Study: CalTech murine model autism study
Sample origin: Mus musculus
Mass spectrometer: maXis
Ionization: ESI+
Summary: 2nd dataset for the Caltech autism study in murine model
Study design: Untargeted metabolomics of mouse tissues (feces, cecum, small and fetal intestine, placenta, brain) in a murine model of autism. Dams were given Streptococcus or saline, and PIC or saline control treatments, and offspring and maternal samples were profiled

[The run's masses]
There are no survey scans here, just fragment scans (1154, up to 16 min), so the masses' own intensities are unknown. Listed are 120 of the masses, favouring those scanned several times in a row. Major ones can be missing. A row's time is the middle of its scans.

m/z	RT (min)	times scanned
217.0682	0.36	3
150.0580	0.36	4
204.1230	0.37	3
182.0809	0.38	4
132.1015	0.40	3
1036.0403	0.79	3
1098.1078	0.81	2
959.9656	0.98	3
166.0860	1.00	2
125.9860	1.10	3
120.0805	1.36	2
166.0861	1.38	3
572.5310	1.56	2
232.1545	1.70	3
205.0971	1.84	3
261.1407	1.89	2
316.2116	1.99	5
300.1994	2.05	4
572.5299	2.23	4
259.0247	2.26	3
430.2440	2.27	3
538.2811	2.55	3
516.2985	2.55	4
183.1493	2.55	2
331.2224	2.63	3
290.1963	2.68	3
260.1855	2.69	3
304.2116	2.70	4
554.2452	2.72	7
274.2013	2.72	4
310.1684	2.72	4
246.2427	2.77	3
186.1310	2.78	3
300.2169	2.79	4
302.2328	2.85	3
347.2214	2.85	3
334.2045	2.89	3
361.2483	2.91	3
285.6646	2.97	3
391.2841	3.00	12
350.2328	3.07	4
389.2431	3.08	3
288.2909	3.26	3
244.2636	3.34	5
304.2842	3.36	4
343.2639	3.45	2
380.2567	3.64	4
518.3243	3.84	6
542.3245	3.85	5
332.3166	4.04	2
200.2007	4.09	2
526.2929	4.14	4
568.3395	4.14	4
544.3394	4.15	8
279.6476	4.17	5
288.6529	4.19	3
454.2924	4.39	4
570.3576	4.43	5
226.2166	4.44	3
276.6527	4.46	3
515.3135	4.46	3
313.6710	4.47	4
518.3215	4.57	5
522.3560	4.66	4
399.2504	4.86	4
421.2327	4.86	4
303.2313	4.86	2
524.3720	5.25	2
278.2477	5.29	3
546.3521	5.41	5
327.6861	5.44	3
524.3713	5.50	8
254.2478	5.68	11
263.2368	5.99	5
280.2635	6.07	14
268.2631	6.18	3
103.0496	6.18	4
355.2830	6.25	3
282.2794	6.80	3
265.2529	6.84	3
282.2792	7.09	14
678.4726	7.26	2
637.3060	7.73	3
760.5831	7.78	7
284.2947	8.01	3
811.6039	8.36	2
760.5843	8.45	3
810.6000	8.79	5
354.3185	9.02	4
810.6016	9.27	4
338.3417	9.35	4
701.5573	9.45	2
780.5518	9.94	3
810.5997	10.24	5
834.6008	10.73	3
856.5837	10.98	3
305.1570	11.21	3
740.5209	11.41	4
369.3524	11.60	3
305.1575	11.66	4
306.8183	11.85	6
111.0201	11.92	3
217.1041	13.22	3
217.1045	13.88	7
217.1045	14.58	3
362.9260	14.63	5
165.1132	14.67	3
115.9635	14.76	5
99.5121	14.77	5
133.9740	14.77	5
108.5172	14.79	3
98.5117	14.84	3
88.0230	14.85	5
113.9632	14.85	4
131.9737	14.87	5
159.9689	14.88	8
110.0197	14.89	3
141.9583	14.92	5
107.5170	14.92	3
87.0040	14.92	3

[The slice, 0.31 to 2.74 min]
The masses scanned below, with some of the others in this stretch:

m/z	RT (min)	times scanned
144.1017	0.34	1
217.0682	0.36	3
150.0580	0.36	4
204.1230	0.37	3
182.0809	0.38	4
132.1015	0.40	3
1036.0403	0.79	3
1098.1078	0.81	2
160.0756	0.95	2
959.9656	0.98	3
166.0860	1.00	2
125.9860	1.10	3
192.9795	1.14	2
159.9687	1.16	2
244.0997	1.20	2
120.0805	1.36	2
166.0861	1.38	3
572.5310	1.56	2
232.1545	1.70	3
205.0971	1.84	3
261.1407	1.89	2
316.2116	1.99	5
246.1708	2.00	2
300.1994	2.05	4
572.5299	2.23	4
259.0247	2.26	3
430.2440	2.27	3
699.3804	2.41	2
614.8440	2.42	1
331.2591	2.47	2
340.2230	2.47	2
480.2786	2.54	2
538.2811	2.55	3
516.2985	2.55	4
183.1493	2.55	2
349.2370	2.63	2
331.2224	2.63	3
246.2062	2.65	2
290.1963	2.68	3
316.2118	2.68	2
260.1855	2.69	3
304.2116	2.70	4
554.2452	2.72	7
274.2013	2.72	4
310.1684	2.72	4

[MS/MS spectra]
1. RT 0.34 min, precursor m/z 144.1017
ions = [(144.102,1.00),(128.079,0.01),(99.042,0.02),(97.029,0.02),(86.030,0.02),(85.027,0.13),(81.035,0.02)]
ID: The ion is C7H14NO2+.
Annotated peaks:
  81.035: C5H5O+
  85.027: C4H5O2+ (C3H9N lost)
  144.102: precursor

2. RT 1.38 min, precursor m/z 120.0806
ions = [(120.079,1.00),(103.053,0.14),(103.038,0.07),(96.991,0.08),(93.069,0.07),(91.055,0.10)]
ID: The ion is C8H10N+.
Annotated peaks:
  91.055: C7H7+ (CH3N lost)
  93.069: C7H9+ (HCN lost)
  103.053: C8H7+ (NH3 lost)
  120.079: precursor

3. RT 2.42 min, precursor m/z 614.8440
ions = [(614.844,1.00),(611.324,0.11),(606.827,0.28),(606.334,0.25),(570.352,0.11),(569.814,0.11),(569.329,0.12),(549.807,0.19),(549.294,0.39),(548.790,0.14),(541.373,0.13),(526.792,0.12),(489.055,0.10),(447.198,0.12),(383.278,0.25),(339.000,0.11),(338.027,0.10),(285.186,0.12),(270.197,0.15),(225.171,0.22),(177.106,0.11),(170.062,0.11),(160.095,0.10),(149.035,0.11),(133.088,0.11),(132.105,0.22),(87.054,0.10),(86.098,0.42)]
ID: Low-mass fragments fit 87.054 C3H7N2O+, 86.098 C5H12N+. Commonly read as 86.098 (leucine or isoleucine immonium), though other structures fit.

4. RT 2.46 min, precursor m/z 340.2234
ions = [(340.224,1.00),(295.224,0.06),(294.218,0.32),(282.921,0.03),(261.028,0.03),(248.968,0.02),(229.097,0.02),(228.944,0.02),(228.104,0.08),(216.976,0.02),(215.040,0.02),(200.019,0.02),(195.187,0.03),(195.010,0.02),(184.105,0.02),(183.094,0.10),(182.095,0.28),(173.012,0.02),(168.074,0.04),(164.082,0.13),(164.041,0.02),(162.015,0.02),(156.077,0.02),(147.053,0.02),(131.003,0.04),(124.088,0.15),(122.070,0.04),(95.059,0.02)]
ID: C17H30N3O4+; most likely C17H29N3O4 as [M+H]+. No structure assigned. Likely class: Carboxylic acids and derivatives. A better scan would help confirm this.
Annotated peaks:
  95.059: C5H7N2+
  122.070: C6H8N3+
  156.077: C6H10N3O2+
  164.082: C8H10N3O+
  182.095: C13H12N+
  294.218: C16H28N3O2+ (CH2O2 lost)
  340.224: precursor
Ranked candidates for C17H29N3O4 [M+H]+:
  CCCCCCCCOC(=O)CCNC(Cc1cnc[nH]1)C(=O)O (in silico) (0.18)
  other (0.82)

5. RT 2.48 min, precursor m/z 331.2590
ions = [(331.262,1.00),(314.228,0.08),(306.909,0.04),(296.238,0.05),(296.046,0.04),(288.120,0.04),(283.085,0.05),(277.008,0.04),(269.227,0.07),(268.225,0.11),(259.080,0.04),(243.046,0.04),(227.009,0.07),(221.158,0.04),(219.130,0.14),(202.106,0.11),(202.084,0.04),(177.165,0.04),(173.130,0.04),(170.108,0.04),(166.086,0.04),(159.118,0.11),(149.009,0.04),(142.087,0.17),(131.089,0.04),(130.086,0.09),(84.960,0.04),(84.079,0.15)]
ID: Low-mass fragments fit 142.087 C7H12NO2+.

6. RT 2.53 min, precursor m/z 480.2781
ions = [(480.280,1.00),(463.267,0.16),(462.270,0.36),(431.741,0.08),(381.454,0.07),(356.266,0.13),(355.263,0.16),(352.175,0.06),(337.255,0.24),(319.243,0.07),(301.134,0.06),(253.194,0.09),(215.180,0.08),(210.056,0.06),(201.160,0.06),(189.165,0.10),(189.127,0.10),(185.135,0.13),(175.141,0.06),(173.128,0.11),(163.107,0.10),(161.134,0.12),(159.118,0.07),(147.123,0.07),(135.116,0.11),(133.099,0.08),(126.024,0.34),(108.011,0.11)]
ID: The ion is C26H42NO5S+. May be an in-source fragment.
Annotated peaks:
  108.011: C2H6NO2S+
  135.116: C10H15+
  159.118: C12H15+
  161.134: C9H21S+
  185.135: C11H21S+
  189.127: C13H17O+
  189.165: C14H21+
  210.056: C10H12NO2S+
  215.180: C16H23+
  253.194: C19H25+
  337.255: C21H37OS+
  462.270: C26H40NO4S+ (H2O lost)
  480.280: precursor

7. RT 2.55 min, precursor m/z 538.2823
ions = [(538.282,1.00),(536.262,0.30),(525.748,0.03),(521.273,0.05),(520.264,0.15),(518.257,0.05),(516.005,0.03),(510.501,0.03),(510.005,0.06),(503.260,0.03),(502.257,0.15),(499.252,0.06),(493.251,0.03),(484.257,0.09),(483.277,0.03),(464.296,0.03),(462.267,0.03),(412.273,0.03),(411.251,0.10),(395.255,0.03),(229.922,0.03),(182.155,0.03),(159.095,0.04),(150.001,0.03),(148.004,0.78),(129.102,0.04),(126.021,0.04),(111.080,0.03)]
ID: C26H45NNaO7S+; most likely C26H45NO7S as [M+Na]+. No structure assigned. Likely class: Steroids and steroid derivatives.
Annotated peaks:
  126.021: C2H8NO3S+
  148.004: C2H7NNaO3S+
  538.282: precursor
Ranked candidates for C26H45NO7S [M+Na]+:
  CC(CCC(=O)NCCS(=O)(=O)O)C1CCC2C3(O)CCC4CC(O)CCC4(C)C3CC(O)C12C (0.07)
  taurohyocholic acid, CC(CCC(=O)NCCS(=O)(=O)O)C1CCC2C3C(O)C(O)C4CC(O)CCC4(C)C3CCC12C (0.06)
  CC(CCC(=O)NCCS(=O)(=O)O)C1CCC2C3CC(O)C4CC(O)CCC4(C)C3CC(O)C12C (0.03)
  other (0.84)

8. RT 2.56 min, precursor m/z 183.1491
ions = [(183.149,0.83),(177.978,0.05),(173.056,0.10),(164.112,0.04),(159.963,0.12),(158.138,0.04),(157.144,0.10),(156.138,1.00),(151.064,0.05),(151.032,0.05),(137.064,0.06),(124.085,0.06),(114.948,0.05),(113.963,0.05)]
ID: C10H19N2O+; most likely C10H18N2O as [M+H]+. No structure assigned. A better scan would help confirm this.
Annotated peaks:
  156.138: C9H18NO+ (HCN lost)
  183.149: precursor

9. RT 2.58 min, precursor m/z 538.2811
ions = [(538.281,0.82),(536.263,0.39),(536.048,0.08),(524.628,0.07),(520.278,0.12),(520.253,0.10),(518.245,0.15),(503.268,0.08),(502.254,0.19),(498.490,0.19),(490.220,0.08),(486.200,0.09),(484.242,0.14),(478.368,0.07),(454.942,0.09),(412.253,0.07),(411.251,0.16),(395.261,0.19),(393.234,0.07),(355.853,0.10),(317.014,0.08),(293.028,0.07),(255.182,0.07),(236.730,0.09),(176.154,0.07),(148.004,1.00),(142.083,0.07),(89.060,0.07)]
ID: The ion is C26H45NNaO7S+. Likely class: Steroids and steroid derivatives.
Annotated peaks:
  142.083: C5H13NNaO2+
  538.281: precursor

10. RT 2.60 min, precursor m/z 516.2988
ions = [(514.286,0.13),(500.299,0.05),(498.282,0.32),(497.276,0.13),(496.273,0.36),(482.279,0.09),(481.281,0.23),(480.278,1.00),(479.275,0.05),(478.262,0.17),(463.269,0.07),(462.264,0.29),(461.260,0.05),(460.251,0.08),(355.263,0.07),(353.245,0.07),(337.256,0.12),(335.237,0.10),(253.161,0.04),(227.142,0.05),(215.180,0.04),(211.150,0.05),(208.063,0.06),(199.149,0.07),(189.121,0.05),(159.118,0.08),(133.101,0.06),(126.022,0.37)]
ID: Elutes with scan 7, and the two masses fit one molecule, C26H45NO7S, as [M+Na]+ there and [M+H]+ here. Likely taurohyocholic acid, CC(CCC(=O)NCCS(=O)(=O)O)C1CCC2C3C(O)C(O)C4CC(O)CCC4(C)C3CCC12C or a close isomer (C26H45NO7S, [M+H]+). Likely class: Steroids and steroid derivatives.
Annotated peaks:
  126.022: C2H8NO3S+
  133.101: C10H13+
  159.118: C12H15+
  199.149: C15H19+
  208.063: C7H14NO4S+
  211.150: C13H23S+
  215.180: C16H23+
  227.142: C16H19O+
  353.245: C24H33O2+
  480.278: C26H42NO5S+ (2 H2O lost)
Ranked candidates for C26H45NO7S [M+H]+:
  taurohyocholic acid, CC(CCC(=O)NCCS(=O)(=O)O)C1CCC2C3C(O)C(O)C4CC(O)CCC4(C)C3CCC12C (0.13)
  CC(CCC(=O)NCCS(=O)(=O)O)C1CCC2C3CC(O)C4CC(O)CCC4(C)C3CC(O)C12C (0.05)
  CC(CCC(=O)NCCS(=O)(=O)O)C1CCC2C3(O)CCC4CC(O)CCC4(C)C3CC(O)C12C (0.03)
  other (0.79)

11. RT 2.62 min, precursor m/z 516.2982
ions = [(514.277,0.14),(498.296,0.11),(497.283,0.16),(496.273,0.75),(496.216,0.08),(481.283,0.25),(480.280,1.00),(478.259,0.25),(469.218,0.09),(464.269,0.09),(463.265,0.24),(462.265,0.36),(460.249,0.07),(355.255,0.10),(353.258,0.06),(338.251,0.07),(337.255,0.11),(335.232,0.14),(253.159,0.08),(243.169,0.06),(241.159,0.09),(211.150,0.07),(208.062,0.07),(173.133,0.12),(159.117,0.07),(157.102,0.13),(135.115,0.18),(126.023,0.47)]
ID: Elutes with scan 7, and together they fit one molecule, C26H45NO7S, as [M+Na]+ there and [M+H]+ here. Likely taurohyocholic acid, CC(CCC(=O)NCCS(=O)(=O)O)C1CCC2C3C(O)C(O)C4CC(O)CCC4(C)C3CCC12C or a close isomer (C26H45NO7S, [M+H]+). Likely class: Steroids and steroid derivatives.
Annotated peaks:
  126.023: C2H8NO3S+
  157.102: C12H13+
  159.117: C12H15+
  173.133: C13H17+
  208.062: C7H14NO4S+
  211.150: C13H23S+
  241.159: C17H21O+
  253.159: C18H21O+
  337.255: C21H37OS+
  462.265: C26H40NO4S+ (3 H2O lost)
  480.280: C26H42NO5S+ (2 H2O lost)
Ranked candidates for C26H45NO7S [M+H]+:
  taurohyocholic acid, CC(CCC(=O)NCCS(=O)(=O)O)C1CCC2C3C(O)C(O)C4CC(O)CCC4(C)C3CCC12C (0.12)
  CC(CCC(=O)NCCS(=O)(=O)O)C1CCC2C3CC(O)C4CC(O)CCC4(C)C3CC(O)C12C (0.05)
  CC(CCC(=O)NCCS(=O)(=O)O)C1CCC2C3(O)CCC4CC(O)CCC4(C)C3CC(O)C12C (0.03)
  other (0.80)

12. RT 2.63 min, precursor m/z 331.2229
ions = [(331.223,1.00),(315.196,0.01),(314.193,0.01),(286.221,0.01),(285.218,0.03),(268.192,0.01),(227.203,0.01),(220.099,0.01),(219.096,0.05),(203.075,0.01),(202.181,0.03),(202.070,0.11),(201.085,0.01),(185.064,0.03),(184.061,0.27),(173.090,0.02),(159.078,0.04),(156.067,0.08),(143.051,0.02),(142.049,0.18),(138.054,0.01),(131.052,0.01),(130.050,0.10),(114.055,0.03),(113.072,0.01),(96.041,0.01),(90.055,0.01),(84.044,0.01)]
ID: C16H31N2O5+; most likely C16H30N2O5 as [M+H]+. No structure assigned. Likely class: Carboxylic acids and derivatives.
Annotated peaks:
  114.055: C5H8NO2+
  130.050: C5H8NO3+
  142.049: C6H8NO3+
  202.070: C8H12NO5+
  202.181: C11H24NO2+
  219.096: C8H15N2O5+
  285.218: C15H29N2O3+ (CH2O2 lost)
  314.193: C16H28NO5+ (NH3 lost)
  331.223: precursor
Ranked candidates for C16H30N2O5 [M+H]+:
  CCCCC(CC)COC(=O)CCNC(CCC(N)=O)C(=O)O (in silico) (0.10)
  CCCCCCCCOC(=O)CCNC(CCC(N)=O)C(=O)O (in silico) (0.03)
  other (0.87)

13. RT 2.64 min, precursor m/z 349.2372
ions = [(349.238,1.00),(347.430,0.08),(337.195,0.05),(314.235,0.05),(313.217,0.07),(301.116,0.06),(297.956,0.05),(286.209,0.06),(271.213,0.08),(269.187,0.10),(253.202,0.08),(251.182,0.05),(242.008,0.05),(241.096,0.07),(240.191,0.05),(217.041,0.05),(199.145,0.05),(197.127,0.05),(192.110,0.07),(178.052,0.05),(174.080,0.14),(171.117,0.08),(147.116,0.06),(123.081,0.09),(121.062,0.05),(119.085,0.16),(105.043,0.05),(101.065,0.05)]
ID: The ion is C21H33O4+.

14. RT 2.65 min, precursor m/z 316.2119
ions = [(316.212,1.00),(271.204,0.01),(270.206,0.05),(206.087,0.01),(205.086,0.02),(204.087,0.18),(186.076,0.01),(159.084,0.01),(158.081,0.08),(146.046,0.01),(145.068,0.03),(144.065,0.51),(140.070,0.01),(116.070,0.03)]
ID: C16H30NO5+; most likely C16H29NO5 as [M+H]+. No structure assigned.
Annotated peaks:
  116.070: C5H10NO2+
  144.065: C6H10NO3+
  158.081: C7H12NO3+
  204.087: C8H14NO5+
  270.206: C15H28NO3+ (CH2O2 lost)
  316.212: precursor

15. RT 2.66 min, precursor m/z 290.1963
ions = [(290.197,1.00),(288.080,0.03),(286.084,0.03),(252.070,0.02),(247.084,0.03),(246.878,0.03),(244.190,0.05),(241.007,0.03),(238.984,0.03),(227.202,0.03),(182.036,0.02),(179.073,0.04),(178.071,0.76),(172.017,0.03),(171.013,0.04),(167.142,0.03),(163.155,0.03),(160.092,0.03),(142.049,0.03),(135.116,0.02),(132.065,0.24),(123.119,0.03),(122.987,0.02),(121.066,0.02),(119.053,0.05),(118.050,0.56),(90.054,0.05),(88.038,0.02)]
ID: C14H28NO5+; most likely C14H27NO5 as [M+H]+. No structure assigned. Likely class: Carboxylic acids and derivatives.
Annotated peaks:
  90.054: C3H8NO2+
  118.050: C4H8NO3+
  132.065: C5H10NO3+
  167.142: C11H19O+
  178.071: C6H12NO5+
  244.190: C13H26NO3+ (CH2O2 lost)
  290.197: precursor

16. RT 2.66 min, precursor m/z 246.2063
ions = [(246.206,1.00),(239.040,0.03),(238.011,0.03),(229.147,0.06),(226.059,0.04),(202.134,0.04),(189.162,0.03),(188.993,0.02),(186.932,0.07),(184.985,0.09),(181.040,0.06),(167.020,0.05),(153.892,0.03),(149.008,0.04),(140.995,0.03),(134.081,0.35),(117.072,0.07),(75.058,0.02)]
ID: Best ion formula, uncertain: C13H28NO3+. A better scan would help confirm this.

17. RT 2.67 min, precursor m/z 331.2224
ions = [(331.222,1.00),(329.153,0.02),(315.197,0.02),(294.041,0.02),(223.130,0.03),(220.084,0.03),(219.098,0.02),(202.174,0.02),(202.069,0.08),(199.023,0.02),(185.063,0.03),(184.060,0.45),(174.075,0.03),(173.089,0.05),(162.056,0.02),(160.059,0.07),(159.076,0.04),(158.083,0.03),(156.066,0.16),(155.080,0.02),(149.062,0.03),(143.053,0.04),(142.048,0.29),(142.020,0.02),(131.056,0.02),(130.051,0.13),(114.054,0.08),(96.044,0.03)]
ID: The ion is C16H31N2O5+. A better scan would help confirm this.

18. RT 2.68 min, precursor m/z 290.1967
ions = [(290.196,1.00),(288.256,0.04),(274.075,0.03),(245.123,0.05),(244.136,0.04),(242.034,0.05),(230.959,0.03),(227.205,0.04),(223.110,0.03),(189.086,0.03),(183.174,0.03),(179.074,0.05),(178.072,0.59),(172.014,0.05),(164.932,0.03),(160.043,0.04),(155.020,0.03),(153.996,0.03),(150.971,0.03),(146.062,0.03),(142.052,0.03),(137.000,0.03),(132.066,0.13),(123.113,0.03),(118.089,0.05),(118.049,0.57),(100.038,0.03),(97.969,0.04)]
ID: C14H28NO5+; most likely C14H27NO5 as [M+H]+. No structure assigned. A better scan would help confirm this.
Annotated peaks:
  118.049: C4H8NO3+
  132.066: C5H10NO3+
  178.072: C6H12NO5+
  183.174: C12H23O+
  290.196: precursor

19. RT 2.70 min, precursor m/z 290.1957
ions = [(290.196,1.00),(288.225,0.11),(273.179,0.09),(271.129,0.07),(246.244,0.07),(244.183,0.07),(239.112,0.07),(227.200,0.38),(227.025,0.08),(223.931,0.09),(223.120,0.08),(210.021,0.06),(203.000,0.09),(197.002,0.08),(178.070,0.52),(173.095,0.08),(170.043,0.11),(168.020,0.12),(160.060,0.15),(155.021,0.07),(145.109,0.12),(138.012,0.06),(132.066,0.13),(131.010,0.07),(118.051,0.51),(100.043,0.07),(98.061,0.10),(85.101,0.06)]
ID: Best ion formula, uncertain: C14H28NO5+.

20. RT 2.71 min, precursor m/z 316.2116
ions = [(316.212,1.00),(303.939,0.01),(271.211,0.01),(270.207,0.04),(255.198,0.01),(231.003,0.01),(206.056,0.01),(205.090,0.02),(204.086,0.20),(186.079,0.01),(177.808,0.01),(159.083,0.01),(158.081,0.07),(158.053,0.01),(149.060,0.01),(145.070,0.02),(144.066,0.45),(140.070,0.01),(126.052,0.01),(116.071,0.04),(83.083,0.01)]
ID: C16H30NO5+; most likely C16H29NO5 as [M+H]+. No structure assigned.
Annotated peaks:
  116.071: C5H10NO2+
  144.066: C6H10NO3+
  158.081: C7H12NO3+
  204.086: C8H14NO5+
  270.207: C15H28NO3+ (CH2O2 lost)
  316.212: precursor

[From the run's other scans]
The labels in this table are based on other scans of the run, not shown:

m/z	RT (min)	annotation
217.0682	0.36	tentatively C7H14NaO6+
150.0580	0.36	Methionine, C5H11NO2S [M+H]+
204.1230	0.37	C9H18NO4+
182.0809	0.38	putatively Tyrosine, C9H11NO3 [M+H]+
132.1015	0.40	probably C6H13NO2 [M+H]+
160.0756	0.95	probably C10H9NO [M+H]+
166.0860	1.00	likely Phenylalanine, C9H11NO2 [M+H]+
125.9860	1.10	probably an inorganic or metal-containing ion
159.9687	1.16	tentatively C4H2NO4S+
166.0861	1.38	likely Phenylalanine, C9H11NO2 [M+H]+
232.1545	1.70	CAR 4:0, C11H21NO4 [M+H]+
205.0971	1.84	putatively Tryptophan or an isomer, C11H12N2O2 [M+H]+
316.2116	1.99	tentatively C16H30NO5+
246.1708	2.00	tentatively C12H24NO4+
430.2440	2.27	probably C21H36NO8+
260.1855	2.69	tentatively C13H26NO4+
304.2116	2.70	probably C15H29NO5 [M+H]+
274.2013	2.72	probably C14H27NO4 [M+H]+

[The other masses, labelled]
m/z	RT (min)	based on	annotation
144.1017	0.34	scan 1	C7H14NO2+
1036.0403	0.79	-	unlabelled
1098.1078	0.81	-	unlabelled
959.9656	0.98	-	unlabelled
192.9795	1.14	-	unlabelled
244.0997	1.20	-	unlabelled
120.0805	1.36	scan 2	C8H10N+
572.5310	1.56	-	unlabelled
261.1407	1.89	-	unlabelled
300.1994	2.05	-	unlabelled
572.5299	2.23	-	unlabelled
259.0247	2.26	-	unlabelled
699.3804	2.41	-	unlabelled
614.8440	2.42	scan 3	unlabelled
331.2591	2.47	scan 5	unlabelled
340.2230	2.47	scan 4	probably C17H29N3O4 [M+H]+
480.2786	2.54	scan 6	C26H42NO5S+
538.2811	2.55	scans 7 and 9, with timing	probably [M+Na]+ of the molecule that gives 516.2985 (likely taurohyocholic acid or an isomer)
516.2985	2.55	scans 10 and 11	likely taurohyocholic acid or an isomer, C26H45NO7S [M+H]+
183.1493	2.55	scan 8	probably C10H18N2O [M+H]+
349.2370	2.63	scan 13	probably C21H33O4+
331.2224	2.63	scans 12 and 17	probably C16H30N2O5 [M+H]+
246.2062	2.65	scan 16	tentatively C13H28NO3+
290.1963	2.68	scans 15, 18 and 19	probably C14H27NO5 [M+H]+
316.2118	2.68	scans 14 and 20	probably C16H29NO5 [M+H]+
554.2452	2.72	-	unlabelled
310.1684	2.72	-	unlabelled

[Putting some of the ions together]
- At 2.55 min, 2 masses probably come from one molecule, likely taurohyocholic acid or an isomer (C26H45NO7S): 516.2985 [M+H]+ and 538.2811 [M+Na]+.